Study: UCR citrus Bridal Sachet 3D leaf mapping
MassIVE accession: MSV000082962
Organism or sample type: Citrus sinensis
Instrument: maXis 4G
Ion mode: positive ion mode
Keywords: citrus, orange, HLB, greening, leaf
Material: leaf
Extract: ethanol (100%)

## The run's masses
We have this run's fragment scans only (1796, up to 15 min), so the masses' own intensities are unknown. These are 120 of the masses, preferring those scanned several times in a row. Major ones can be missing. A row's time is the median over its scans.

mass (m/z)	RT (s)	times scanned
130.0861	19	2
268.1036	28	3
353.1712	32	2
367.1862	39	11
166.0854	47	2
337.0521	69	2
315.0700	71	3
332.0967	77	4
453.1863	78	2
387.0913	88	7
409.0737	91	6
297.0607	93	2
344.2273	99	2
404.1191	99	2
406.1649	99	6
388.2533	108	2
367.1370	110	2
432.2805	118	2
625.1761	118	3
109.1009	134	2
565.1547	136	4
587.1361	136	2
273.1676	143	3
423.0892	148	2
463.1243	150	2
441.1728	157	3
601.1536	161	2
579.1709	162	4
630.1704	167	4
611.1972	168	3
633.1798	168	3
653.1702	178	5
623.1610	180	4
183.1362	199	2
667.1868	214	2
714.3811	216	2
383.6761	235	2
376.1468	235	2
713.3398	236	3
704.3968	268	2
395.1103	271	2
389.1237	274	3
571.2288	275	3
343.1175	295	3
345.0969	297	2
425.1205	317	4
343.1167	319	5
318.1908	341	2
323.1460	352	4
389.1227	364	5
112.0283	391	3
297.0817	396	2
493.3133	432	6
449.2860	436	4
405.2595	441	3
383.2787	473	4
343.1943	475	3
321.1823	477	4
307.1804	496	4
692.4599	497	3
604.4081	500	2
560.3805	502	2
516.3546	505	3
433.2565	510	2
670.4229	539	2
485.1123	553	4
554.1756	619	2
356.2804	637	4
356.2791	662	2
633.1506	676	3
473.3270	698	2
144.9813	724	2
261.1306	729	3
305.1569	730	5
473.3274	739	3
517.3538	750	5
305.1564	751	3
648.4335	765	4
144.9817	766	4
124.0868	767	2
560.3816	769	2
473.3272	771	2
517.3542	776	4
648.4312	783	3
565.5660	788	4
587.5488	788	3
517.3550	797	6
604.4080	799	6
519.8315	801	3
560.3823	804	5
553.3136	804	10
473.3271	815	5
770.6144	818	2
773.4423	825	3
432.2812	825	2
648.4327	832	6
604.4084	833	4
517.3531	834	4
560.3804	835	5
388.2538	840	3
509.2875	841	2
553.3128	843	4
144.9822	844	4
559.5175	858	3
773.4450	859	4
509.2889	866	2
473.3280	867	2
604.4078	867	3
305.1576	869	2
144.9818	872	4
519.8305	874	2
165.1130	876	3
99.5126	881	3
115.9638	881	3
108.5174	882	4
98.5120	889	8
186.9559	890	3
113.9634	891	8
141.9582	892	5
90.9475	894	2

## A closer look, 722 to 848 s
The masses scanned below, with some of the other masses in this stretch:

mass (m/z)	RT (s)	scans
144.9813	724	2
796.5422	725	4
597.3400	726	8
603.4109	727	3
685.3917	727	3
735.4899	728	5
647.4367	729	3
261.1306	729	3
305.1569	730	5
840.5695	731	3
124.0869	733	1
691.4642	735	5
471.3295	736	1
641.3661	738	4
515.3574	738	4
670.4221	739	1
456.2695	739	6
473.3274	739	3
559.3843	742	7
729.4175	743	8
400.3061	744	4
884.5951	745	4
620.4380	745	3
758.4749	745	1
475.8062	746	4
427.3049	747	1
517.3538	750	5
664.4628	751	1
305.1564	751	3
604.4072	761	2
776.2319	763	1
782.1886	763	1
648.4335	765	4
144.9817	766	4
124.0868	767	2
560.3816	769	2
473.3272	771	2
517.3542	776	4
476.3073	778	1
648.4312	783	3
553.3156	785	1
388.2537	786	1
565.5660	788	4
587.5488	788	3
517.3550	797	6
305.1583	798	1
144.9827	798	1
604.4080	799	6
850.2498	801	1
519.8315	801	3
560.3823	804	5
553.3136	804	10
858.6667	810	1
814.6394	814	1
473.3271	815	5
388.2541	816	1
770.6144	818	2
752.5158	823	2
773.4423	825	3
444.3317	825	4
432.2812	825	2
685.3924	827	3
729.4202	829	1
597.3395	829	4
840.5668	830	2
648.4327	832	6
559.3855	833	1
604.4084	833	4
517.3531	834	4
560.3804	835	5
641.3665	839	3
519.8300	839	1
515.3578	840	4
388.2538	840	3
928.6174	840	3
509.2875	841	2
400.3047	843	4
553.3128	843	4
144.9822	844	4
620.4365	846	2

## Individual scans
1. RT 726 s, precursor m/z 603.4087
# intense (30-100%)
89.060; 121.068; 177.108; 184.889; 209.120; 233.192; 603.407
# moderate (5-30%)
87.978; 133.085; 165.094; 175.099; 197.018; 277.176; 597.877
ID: Tentative composition C32H59O10+. This scan alone may not settle the call. Some main peaks are unassigned, so the spectrum may be mixed.

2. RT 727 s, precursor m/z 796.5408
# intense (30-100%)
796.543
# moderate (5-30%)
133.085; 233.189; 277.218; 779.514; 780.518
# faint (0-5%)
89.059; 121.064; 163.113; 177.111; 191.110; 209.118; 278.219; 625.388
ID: [M+NH4]+ of C40H74O14; a weak lead is Triton X-100.13, CC(C)(C)CC(C)(C)c1ccc(OCCOCCOCCOCCOCCOCCOCCOCCOCCOCCOCCOCCOCCO)cc1 or something close to it. (p = 0.52).
Peak formulas, by exact mass:
  796.543 = precursor
  779.514 = C40H75O14+ loss of NH3
  209.118 = C12H17O3+
  177.111 = C8H17O4+
  163.113 = C11H15O+
  133.085 = C6H13O3+
  121.064 = C8H9O+
  89.059 = C4H9O2+
Possible structures for C40H74O14 [M+NH4]+ (probability):
  Triton X-100.13, CC(C)(C)CC(C)(C)c1ccc(OCCOCCOCCOCCOCCOCCOCCOCCOCCOCCOCCOCCOCCO)cc1 (0.50)
  CCCCCCCCc1ccc(OCCOCCOCCOCCOCCOCCOCCOCCOCCOCCOCCOCCOCCO)cc1 (0.11)
  none of these (0.39)

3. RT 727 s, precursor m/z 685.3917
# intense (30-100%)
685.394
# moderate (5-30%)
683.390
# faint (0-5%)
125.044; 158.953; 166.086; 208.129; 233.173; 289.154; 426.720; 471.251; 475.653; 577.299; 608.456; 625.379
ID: Tentative composition C37H58NaO10+. This scan alone may not settle the call.

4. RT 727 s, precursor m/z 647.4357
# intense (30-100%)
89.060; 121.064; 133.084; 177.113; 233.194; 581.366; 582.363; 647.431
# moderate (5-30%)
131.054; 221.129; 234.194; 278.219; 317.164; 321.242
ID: Tentative composition C34H63O11+. This scan alone may not settle the call.

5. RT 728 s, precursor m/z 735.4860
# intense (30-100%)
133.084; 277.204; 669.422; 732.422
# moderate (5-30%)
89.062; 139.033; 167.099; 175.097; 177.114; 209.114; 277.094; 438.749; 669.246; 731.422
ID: Tentative composition C38H71O13+. This scan alone may not settle the call. Some main peaks are unassigned, so the spectrum may be mixed.

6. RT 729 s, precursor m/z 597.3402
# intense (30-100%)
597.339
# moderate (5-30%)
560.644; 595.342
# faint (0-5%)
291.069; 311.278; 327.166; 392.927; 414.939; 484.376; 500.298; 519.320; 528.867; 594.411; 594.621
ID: Composition C30H54KO9+; not identified further. Another ion of the same compound would help confirm this.

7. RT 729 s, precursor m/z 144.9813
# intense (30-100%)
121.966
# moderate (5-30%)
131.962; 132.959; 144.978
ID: Likely inorganic or metal-containing ion. This scan alone may not settle the call. (p = 0.78)

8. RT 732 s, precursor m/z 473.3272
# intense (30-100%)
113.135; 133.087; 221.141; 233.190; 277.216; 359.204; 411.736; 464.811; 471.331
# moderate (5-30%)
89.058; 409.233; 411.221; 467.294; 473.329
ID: Tentative composition C29H45O5+. This scan alone may not settle the call. Some main peaks are unassigned, so the spectrum may be mixed.

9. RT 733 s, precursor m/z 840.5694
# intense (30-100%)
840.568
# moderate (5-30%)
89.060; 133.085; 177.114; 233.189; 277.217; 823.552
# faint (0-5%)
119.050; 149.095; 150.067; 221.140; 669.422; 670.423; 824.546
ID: Composition C42H82NO15+; not identified further. This scan alone may not settle the call. (p = 0.92).
Peak formulas, by exact mass:
  840.568 = precursor
  277.217 = C18H29O2+
  149.095 = C10H13O+
  133.085 = C6H13O3+
  119.050 = C8H7O+
  89.060 = C4H9O2+

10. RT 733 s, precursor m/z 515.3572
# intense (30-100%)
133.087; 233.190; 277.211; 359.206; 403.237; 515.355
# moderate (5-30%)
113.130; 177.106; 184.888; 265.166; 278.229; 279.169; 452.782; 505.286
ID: Tentative composition C28H51O8+.

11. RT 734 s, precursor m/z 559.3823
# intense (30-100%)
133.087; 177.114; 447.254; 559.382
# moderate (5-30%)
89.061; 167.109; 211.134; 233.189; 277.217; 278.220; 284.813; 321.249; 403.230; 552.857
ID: Tentative composition C30H55O9+. Some main peaks are unassigned, so the spectrum may be mixed.

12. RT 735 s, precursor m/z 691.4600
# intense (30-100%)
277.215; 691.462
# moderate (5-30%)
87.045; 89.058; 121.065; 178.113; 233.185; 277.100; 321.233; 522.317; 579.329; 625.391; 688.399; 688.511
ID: Tentative composition C36H67O12+. This scan alone may not settle the call.

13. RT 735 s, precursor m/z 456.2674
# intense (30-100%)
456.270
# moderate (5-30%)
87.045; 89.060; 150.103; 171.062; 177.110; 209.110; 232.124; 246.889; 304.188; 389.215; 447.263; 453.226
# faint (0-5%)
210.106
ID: By mass alone: 89.060 C4H9O2+, 87.045 C4H7O2+. Commonly read as 89.060 (polyethylene glycol unit), though other structures fit. No formula scored well. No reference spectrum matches.

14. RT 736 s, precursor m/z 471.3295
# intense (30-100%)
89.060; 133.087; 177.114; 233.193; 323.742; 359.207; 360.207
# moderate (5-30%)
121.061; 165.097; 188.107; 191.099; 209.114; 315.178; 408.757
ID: Tentative composition C26H47O7+. This scan alone may not settle the call. Some main peaks are unassigned, so the spectrum may be mixed.

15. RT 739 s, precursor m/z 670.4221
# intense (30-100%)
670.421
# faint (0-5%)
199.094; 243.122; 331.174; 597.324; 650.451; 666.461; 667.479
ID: Composition C28H64NO16+; not identified further. Another ion of the same compound would help confirm this.

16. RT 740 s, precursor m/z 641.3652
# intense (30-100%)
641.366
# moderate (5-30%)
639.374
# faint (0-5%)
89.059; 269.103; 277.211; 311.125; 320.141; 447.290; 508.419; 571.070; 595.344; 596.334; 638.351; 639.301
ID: Composition C32H58KO10+; not identified further. Another ion of the same compound would help confirm this.

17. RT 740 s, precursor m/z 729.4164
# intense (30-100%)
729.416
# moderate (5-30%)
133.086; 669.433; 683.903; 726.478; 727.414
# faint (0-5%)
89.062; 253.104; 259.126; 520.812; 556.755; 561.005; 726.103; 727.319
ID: Tentative composition C36H66KO12+. Another ion of the same compound would help confirm this.

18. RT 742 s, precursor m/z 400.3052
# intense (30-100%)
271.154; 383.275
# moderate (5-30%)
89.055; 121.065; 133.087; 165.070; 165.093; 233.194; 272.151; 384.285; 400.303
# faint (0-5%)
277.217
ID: Tentatively Triton X-45(n=4), CC(C)(C)CC(C)(C)c1ccc(OCCOCCOCCOCCO)cc1 (C22H38O5, [M+NH4]+). (p = 0.66).
Peak formulas, by exact mass:
  400.303 = precursor
  383.275 = C22H39O5+ loss of NH3
  271.154 = C14H23O5+ loss of C8H19N
  165.070 = C13H9+
  121.065 = C8H9O+
Possible structures for C22H38O5 [M+NH4]+ (probability):
  Triton X-45(n=4), CC(C)(C)CC(C)(C)c1ccc(OCCOCCOCCOCCO)cc1 (0.66)
  CCCCCC(C)(C)c1ccc(OCCOCCOCCOCCO)cc1 (0.03)
  none of these (0.31)

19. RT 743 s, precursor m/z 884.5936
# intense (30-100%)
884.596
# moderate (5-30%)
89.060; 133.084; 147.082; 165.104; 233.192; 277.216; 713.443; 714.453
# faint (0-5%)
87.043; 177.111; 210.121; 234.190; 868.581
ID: By mass alone: 89.060 C4H9O2+, 87.043 C4H7O2+. Commonly read as 89.060 (polyethylene glycol unit), though other structures fit. No formula scored well. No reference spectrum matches.

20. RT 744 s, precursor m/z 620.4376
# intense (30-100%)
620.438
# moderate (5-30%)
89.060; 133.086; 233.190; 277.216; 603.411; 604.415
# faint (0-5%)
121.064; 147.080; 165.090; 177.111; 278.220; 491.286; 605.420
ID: Tentatively Igepal CA, CC(C)(C)CC(C)(C)c1ccc(OCCOCCOCCOCCOCCOCCOCCOCCOCCO)cc1 (C32H58O10, [M+NH4]+). (p = 0.60).
Peak formulas, by exact mass:
  620.438 = precursor
  603.411 = C32H59O10+ loss of NH3
  491.286 = C24H43O10+ loss of C8H19N
  277.216 = C18H29O2+
  177.111 = C8H17O4+
  165.090 = C10H13O2+
  147.080 = C10H11O+
  133.086 = C6H13O3+
  121.064 = C8H9O+
  89.060 = C4H9O2+
Possible structures for C32H58O10 [M+NH4]+ (probability):
  Igepal CA, CC(C)(C)CC(C)(C)c1ccc(OCCOCCOCCOCCOCCOCCOCCOCCOCCO)cc1 (0.60)
  CCCCCCCCc1ccc(OCCOCCOCCOCCOCCOCCOCCOCCOCCO)cc1 (0.13)
  none of these (0.27)

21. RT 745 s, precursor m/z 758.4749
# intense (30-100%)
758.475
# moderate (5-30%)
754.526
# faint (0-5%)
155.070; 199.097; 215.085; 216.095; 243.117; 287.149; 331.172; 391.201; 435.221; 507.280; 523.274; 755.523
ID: Composition C32H72NO18+; not identified further. Another ion of the same compound would help confirm this.

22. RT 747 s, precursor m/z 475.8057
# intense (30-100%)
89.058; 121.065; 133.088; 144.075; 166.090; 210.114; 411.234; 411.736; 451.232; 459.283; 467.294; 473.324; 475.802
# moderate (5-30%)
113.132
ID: By mass alone: 144.075 C5H10N3O2+, 113.132 C8H17+. No formula scored well. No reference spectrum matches.

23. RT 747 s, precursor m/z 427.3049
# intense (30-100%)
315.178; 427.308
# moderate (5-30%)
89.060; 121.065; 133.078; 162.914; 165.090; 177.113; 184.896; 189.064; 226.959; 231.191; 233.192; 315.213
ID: Tentative composition C24H43O6+. Another ion of the same compound would help confirm this. (p = 0.89).
Peak formulas, by exact mass:
  427.308 = precursor
  315.213 = C17H31O5+ loss of C7H12O
  315.178 = C16H27O6+ loss of C8H16
  165.090 = C10H13O2+
  121.065 = C8H9O+

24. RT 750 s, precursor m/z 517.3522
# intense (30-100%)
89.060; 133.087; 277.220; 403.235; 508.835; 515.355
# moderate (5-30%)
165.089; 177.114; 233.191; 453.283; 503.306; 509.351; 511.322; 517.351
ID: Tentative composition C31H49O6+. This scan alone may not settle the call. Some main peaks are unassigned, so the spectrum may be mixed.

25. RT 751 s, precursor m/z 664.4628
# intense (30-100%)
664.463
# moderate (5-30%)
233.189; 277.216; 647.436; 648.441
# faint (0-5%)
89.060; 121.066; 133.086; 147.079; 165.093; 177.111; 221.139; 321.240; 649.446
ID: Tentatively Oxtoxynol-10, CC(C)(C)CC(C)(C)c1ccc(OCCOCCOCCOCCOCCOCCOCCOCCOCCOCCO)cc1 (C34H62O11, [M+NH4]+). (p = 0.61). Class: Benzene and substituted derivatives.
Peak formulas, by exact mass:
  664.463 = precursor
  647.436 = C34H63O11+ loss of NH3
  321.240 = C20H33O3+
  277.216 = C18H29O2+
  221.139 = C10H21O5+
  177.111 = C8H17O4+
  147.079 = C10H11O+
  133.086 = C6H13O3+
  89.060 = C4H9O2+
Possible structures for C34H62O11 [M+NH4]+ (probability):
  Oxtoxynol-10, CC(C)(C)CC(C)(C)c1ccc(OCCOCCOCCOCCOCCOCCOCCOCCOCCOCCO)cc1 (0.61)
  CCCCCCCCc1ccc(OCCOCCOCCOCCOCCOCCOCCOCCOCCOCCO)cc1 (0.10)
  CCCCCC(C)(C)c1ccc(OCCOCCOCCOCCOCCOCCOCCOCCOCCOCCO)cc1 (0.04)
  none of these (0.25)

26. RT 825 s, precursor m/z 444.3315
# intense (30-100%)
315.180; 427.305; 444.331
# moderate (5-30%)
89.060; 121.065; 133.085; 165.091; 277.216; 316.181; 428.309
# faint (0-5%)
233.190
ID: Likely CC(C)(C)CC(C)(C)c1ccc(OCCOCCOCCOCCOCCO)cc1 (C24H42O6, [M+NH4]+). (p = 0.75).
Peak formulas, by exact mass:
  427.305 = C24H43O6+ loss of NH3
  315.180 = C16H27O6+ from *c1ccc(OCCOCCOCCOCCOCCO)cc1
  165.091 = C10H13O2+
  121.065 = C8H9O+
Possible structures for C24H42O6 [M+NH4]+ (probability):
  CC(C)(C)CC(C)(C)c1ccc(OCCOCCOCCOCCOCCO)cc1 (0.75)
  CCCCCC(C)(C)c1ccc(OCCOCCOCCOCCOCCO)cc1 (0.05)
  none of these (0.20)

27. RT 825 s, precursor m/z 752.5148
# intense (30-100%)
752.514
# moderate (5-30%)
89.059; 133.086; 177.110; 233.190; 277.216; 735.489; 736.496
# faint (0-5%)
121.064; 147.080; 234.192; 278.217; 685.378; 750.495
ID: C38H74NO13+; most likely C38H70O13 as [M+NH4]+. No structure assigned. (p = 0.87).
Peak formulas, by exact mass:
  752.514 = precursor
  735.489 = C38H71O13+ loss of NH3
  277.216 = C18H29O2+
  177.110 = C8H17O4+
  147.080 = C10H11O+
  133.086 = C6H13O3+
  121.064 = C8H9O+
  89.059 = C4H9O2+
Possible structures for C38H70O13 [M+NH4]+ (probability):
  CC(C)(C)CC(C)(C)c1ccc(OCCOCCOCCOCCOCCOCCOCCOCCOCCOCCOCCOCCO)cc1 (0.51)
  CCCCCCCCc1ccc(OCCOCCOCCOCCOCCOCCOCCOCCOCCOCCOCCOCCO)cc1 (0.15)
  none of these (0.34)

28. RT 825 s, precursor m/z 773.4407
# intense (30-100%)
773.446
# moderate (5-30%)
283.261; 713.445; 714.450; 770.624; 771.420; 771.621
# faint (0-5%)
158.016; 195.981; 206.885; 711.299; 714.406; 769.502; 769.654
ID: Tentative composition C41H66NaO12+. This scan alone may not settle the call.

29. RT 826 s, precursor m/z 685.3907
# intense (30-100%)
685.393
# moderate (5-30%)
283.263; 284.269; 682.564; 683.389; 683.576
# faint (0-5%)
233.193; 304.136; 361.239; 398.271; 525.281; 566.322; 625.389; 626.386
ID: Composition C34H62KO11+; not identified further. Another ion of the same compound would help confirm this.

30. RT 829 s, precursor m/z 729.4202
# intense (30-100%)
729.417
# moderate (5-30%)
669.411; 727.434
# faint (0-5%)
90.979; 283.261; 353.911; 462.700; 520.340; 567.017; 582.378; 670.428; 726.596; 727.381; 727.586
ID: Composition C36H66KO12+; not identified further. Another ion of the same compound would help confirm this.

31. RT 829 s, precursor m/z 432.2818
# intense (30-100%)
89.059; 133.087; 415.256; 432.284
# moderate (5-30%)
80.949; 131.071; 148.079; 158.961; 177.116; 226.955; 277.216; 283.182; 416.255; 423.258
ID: Tentatively Nonaethylene glycol, OCCOCCOCCOCCOCCOCCOCCOCCOCCO (C18H38O10, [M+NH4]+). This scan alone may not settle the call. (p = 0.69).
Peak formulas, by exact mass:
  415.256 = C18H39O10+ loss of NH3
  133.087 = C6H13O3+
  131.071 = C6H11O3+
  89.059 = C4H9O2+
Possible structures for C18H38O10 [M+NH4]+ (probability):
  Nonaethylene glycol, OCCOCCOCCOCCOCCOCCOCCOCCOCCO (0.69)
  none of these (0.31)

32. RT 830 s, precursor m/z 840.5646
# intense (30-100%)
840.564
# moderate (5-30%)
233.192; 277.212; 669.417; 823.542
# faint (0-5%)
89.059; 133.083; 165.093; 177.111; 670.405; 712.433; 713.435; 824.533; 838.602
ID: Composition C42H82NO15+; not identified further. This scan alone may not settle the call.

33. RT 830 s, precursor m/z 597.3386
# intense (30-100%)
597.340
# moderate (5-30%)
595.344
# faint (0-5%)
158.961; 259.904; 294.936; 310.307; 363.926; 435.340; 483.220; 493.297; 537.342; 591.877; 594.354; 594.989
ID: Composition C30H54KO9+; not identified further. Another ion of the same compound would help confirm this.

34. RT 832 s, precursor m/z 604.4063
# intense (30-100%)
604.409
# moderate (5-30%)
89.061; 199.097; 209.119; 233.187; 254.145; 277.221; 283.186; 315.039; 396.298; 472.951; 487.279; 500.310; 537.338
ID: Tentative composition C28H62NO10S+. The call may need more than this one scan.

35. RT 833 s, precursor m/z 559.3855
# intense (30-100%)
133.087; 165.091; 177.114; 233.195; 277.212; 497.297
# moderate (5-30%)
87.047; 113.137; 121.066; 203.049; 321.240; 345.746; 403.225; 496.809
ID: Composition C30H55O9+; not identified further. Another ion of the same compound would help confirm this. Some main peaks are unassigned, so the spectrum may be mixed.

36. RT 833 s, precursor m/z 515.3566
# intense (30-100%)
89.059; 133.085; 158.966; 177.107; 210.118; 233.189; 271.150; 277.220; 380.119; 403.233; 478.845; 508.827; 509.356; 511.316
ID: Tentative composition C28H51O8+. Some main peaks are unassigned, so the spectrum may be mixed.

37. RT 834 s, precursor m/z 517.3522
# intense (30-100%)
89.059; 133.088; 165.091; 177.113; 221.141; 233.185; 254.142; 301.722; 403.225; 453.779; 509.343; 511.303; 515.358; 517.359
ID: Tentative composition C28H51O8+. What was isolated is the M+2 isotope of that ion.

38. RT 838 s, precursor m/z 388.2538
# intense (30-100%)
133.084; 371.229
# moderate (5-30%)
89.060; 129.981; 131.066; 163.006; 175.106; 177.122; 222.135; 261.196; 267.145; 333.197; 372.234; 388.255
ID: Likely Octaethylene glycol, OCCOCCOCCOCCOCCOCCOCCOCCO (C16H34O9, [M+NH4]+). This scan alone may not settle the call. (p = 0.77).
Peak formulas, by exact mass:
  388.255 = precursor
  371.229 = C16H35O9+ loss of NH3
  133.084 = C6H13O3+ from *CCOCCOCCO
  89.060 = C4H9O2+ from *CCOCCO
Possible structures for C16H34O9 [M+NH4]+ (probability):
  Octaethylene glycol, OCCOCCOCCOCCOCCOCCOCCOCCO (0.77)
  none of these (0.23)

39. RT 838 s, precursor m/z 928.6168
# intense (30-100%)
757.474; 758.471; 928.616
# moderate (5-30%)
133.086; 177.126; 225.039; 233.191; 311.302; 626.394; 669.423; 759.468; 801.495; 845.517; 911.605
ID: No formula scored well. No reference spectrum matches.

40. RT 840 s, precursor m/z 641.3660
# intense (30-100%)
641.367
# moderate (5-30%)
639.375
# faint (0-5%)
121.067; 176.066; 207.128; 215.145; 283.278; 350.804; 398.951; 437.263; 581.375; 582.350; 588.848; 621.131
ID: Composition C32H58KO10+; not identified further. Another ion of the same compound would help confirm this.

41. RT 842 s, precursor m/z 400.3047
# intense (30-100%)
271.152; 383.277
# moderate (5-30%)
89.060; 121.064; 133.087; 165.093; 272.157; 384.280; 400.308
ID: Tentatively Triton X-45(n=4), CC(C)(C)CC(C)(C)c1ccc(OCCOCCOCCOCCO)cc1 (C22H38O5, [M+NH4]+). (p = 0.67).
Peak formulas, by exact mass:
  400.308 = precursor
  383.277 = C22H39O5+ loss of NH3
  271.152 = C14H23O5+ loss of C8H19N
  121.064 = C8H9O+
Possible structures for C22H38O5 [M+NH4]+ (probability):
  Triton X-45(n=4), CC(C)(C)CC(C)(C)c1ccc(OCCOCCOCCOCCO)cc1 (0.67)
  CCCCCC(C)(C)c1ccc(OCCOCCOCCOCCO)cc1 (0.03)
  none of these (0.30)

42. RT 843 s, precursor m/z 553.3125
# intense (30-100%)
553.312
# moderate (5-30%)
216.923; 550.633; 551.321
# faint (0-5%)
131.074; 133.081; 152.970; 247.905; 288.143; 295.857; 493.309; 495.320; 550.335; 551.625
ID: Tentative composition C28H50KO8+. Another ion of the same compound would help confirm this.

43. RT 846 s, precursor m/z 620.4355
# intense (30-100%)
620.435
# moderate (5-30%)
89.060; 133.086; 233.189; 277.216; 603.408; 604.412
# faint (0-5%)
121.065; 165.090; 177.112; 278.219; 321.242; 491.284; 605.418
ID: Tentatively Igepal CA, CC(C)(C)CC(C)(C)c1ccc(OCCOCCOCCOCCOCCOCCOCCOCCOCCO)cc1 (C32H58O10, [M+NH4]+). (p = 0.60).
Peak formulas, by exact mass:
  620.435 = precursor
  603.408 = C32H59O10+ loss of NH3
  491.284 = C24H43O10+ loss of C8H19N
  321.242 = C20H33O3+
  277.216 = C18H29O2+
  177.112 = C8H17O4+
  165.090 = C10H13O2+
  133.086 = C6H13O3+
  121.065 = C8H9O+
  89.060 = C4H9O2+
Possible structures for C32H58O10 [M+NH4]+ (probability):
  Igepal CA, CC(C)(C)CC(C)(C)c1ccc(OCCOCCOCCOCCOCCOCCOCCOCCOCCO)cc1 (0.60)
  CCCCCCCCc1ccc(OCCOCCOCCOCCOCCOCCOCCOCCOCCO)cc1 (0.13)
  none of these (0.27)

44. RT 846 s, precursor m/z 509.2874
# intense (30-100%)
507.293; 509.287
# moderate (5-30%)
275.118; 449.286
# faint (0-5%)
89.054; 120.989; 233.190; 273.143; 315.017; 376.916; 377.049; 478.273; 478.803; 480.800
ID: Composition C26H46KO7+; not identified further. Another ion of the same compound would help confirm this.

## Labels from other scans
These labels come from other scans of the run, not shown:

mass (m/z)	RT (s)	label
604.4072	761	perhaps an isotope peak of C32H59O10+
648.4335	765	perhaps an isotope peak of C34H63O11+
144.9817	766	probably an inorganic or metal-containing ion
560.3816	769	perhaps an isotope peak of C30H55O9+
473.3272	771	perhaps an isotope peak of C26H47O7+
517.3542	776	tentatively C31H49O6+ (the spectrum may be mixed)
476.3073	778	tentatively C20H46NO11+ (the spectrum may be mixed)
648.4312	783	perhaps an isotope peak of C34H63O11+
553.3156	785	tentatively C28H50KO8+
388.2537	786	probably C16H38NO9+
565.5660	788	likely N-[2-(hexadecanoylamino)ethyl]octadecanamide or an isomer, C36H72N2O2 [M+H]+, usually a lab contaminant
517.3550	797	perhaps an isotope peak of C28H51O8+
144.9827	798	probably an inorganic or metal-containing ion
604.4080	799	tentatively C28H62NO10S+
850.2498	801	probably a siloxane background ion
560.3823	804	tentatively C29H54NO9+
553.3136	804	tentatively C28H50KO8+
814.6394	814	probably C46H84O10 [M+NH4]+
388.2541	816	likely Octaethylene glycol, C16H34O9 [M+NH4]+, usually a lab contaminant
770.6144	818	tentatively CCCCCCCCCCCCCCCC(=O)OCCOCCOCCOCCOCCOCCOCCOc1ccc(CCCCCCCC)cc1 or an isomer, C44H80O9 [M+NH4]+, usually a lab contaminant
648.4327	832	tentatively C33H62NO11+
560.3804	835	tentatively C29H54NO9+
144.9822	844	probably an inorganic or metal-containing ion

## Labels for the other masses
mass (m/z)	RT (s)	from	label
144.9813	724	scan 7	probably an inorganic or metal-containing ion
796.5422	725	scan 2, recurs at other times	tentatively Triton X-100.13 or an isomer, C40H74O14 [M+NH4]+, usually a lab contaminant (perhaps background, or a peak's tail)
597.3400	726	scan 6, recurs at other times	probably C30H54KO9+ (perhaps background, or a peak's tail)
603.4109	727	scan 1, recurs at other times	tentatively C32H59O10+ (the spectrum may be mixed) (perhaps background, or a peak's tail)
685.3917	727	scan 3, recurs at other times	tentatively C37H58NaO10+ (perhaps background, or a peak's tail)
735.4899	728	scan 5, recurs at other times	tentatively C38H71O13+ (the spectrum may be mixed) (perhaps background, or a peak's tail)
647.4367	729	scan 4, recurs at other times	tentatively C34H63O11+ (perhaps background, or a peak's tail)
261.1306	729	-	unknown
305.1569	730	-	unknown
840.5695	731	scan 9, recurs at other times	probably C42H82NO15+ (perhaps background, or a peak's tail)
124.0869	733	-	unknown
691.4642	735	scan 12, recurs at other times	tentatively C36H67O12+ (perhaps background, or a peak's tail)
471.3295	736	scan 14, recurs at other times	tentatively C26H47O7+ (the spectrum may be mixed) (perhaps background, or a peak's tail)
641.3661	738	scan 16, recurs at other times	probably C32H58KO10+ (perhaps background, or a peak's tail)
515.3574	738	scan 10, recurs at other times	tentatively C28H51O8+ (perhaps background, or a peak's tail)
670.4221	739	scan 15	probably C28H64NO16+
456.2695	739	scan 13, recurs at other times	unknown (perhaps background, or a peak's tail)
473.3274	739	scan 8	tentatively C29H45O5+ (the spectrum may be mixed)
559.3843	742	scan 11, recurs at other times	tentatively C30H55O9+ (the spectrum may be mixed) (perhaps background, or a peak's tail)
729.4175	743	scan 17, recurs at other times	tentatively C36H66KO12+ (perhaps background, or a peak's tail)
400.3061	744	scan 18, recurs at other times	tentatively Triton X-45(n=4), C22H38O5 [M+NH4]+, usually a lab contaminant (perhaps background, or a peak's tail)
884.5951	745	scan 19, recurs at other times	unknown (perhaps background, or a peak's tail)
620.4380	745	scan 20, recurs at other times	tentatively Igepal CA, C32H58O10 [M+NH4]+, usually a lab contaminant (perhaps background, or a peak's tail)
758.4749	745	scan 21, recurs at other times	probably C32H72NO18+ (perhaps background, or a peak's tail)
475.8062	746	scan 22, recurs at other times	unknown (perhaps background, or a peak's tail)
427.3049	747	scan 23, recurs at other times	tentatively C24H43O6+ (perhaps background, or a peak's tail)
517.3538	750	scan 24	tentatively C31H49O6+ (the spectrum may be mixed)
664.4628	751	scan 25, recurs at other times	tentatively Oxtoxynol-10, C34H62O11 [M+NH4]+, usually a lab contaminant (perhaps background, or a peak's tail)
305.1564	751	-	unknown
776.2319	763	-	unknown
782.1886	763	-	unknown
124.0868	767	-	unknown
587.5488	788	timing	probably [M+Na]+ of the molecule that gives 565.5660 (likely N-[2-(hexadecanoylamino)ethyl]octadecanamide or an isomer), usually a lab contaminant
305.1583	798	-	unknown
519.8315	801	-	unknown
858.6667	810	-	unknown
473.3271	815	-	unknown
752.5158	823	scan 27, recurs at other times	probably C38H70O13 [M+NH4]+ (perhaps background, or a peak's tail)
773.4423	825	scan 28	tentatively C41H66NaO12+
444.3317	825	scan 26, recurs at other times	likely CC(C)(C)CC(C)(C)c1ccc(OCCOCCOCCOCCOCCO)cc1, C24H42O6 [M+NH4]+, usually a lab contaminant (perhaps background, or a peak's tail)
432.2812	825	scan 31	tentatively Nonaethylene glycol, C18H38O10 [M+NH4]+, usually a lab contaminant
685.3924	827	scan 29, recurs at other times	probably C34H62KO11+ (perhaps background, or a peak's tail)
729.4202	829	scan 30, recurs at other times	probably C36H66KO12+ (perhaps background, or a peak's tail)
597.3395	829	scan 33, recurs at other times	probably C30H54KO9+ (perhaps background, or a peak's tail)
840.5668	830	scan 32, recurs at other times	probably C42H82NO15+ (perhaps background, or a peak's tail)
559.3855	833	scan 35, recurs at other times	probably C30H55O9+ (the spectrum may be mixed) (perhaps background, or a peak's tail)
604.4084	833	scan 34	tentatively C28H62NO10S+
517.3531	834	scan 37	perhaps an isotope peak of C28H51O8+
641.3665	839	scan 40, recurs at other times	probably C32H58KO10+ (perhaps background, or a peak's tail)
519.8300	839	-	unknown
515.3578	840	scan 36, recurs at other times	tentatively C28H51O8+ (the spectrum may be mixed) (perhaps background, or a peak's tail)
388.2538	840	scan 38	likely Octaethylene glycol, C16H34O9 [M+NH4]+, usually a lab contaminant
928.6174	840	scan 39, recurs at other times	unknown (perhaps background, or a peak's tail)
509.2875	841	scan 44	probably C26H46KO7+
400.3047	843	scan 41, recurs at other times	tentatively Triton X-45(n=4), C22H38O5 [M+NH4]+, usually a lab contaminant (perhaps background, or a peak's tail)
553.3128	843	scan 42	tentatively C28H50KO8+
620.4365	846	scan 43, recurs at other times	tentatively Igepal CA, C32H58O10 [M+NH4]+, usually a lab contaminant (perhaps background, or a peak's tail)

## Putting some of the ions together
- At 788 s, 2 masses probably come from one molecule, likely N-[2-(hexadecanoylamino)ethyl]octadecanamide or an isomer (C36H72N2O2), usually a lab contaminant: 565.5660 [M+H]+ and 587.5488 [M+Na]+.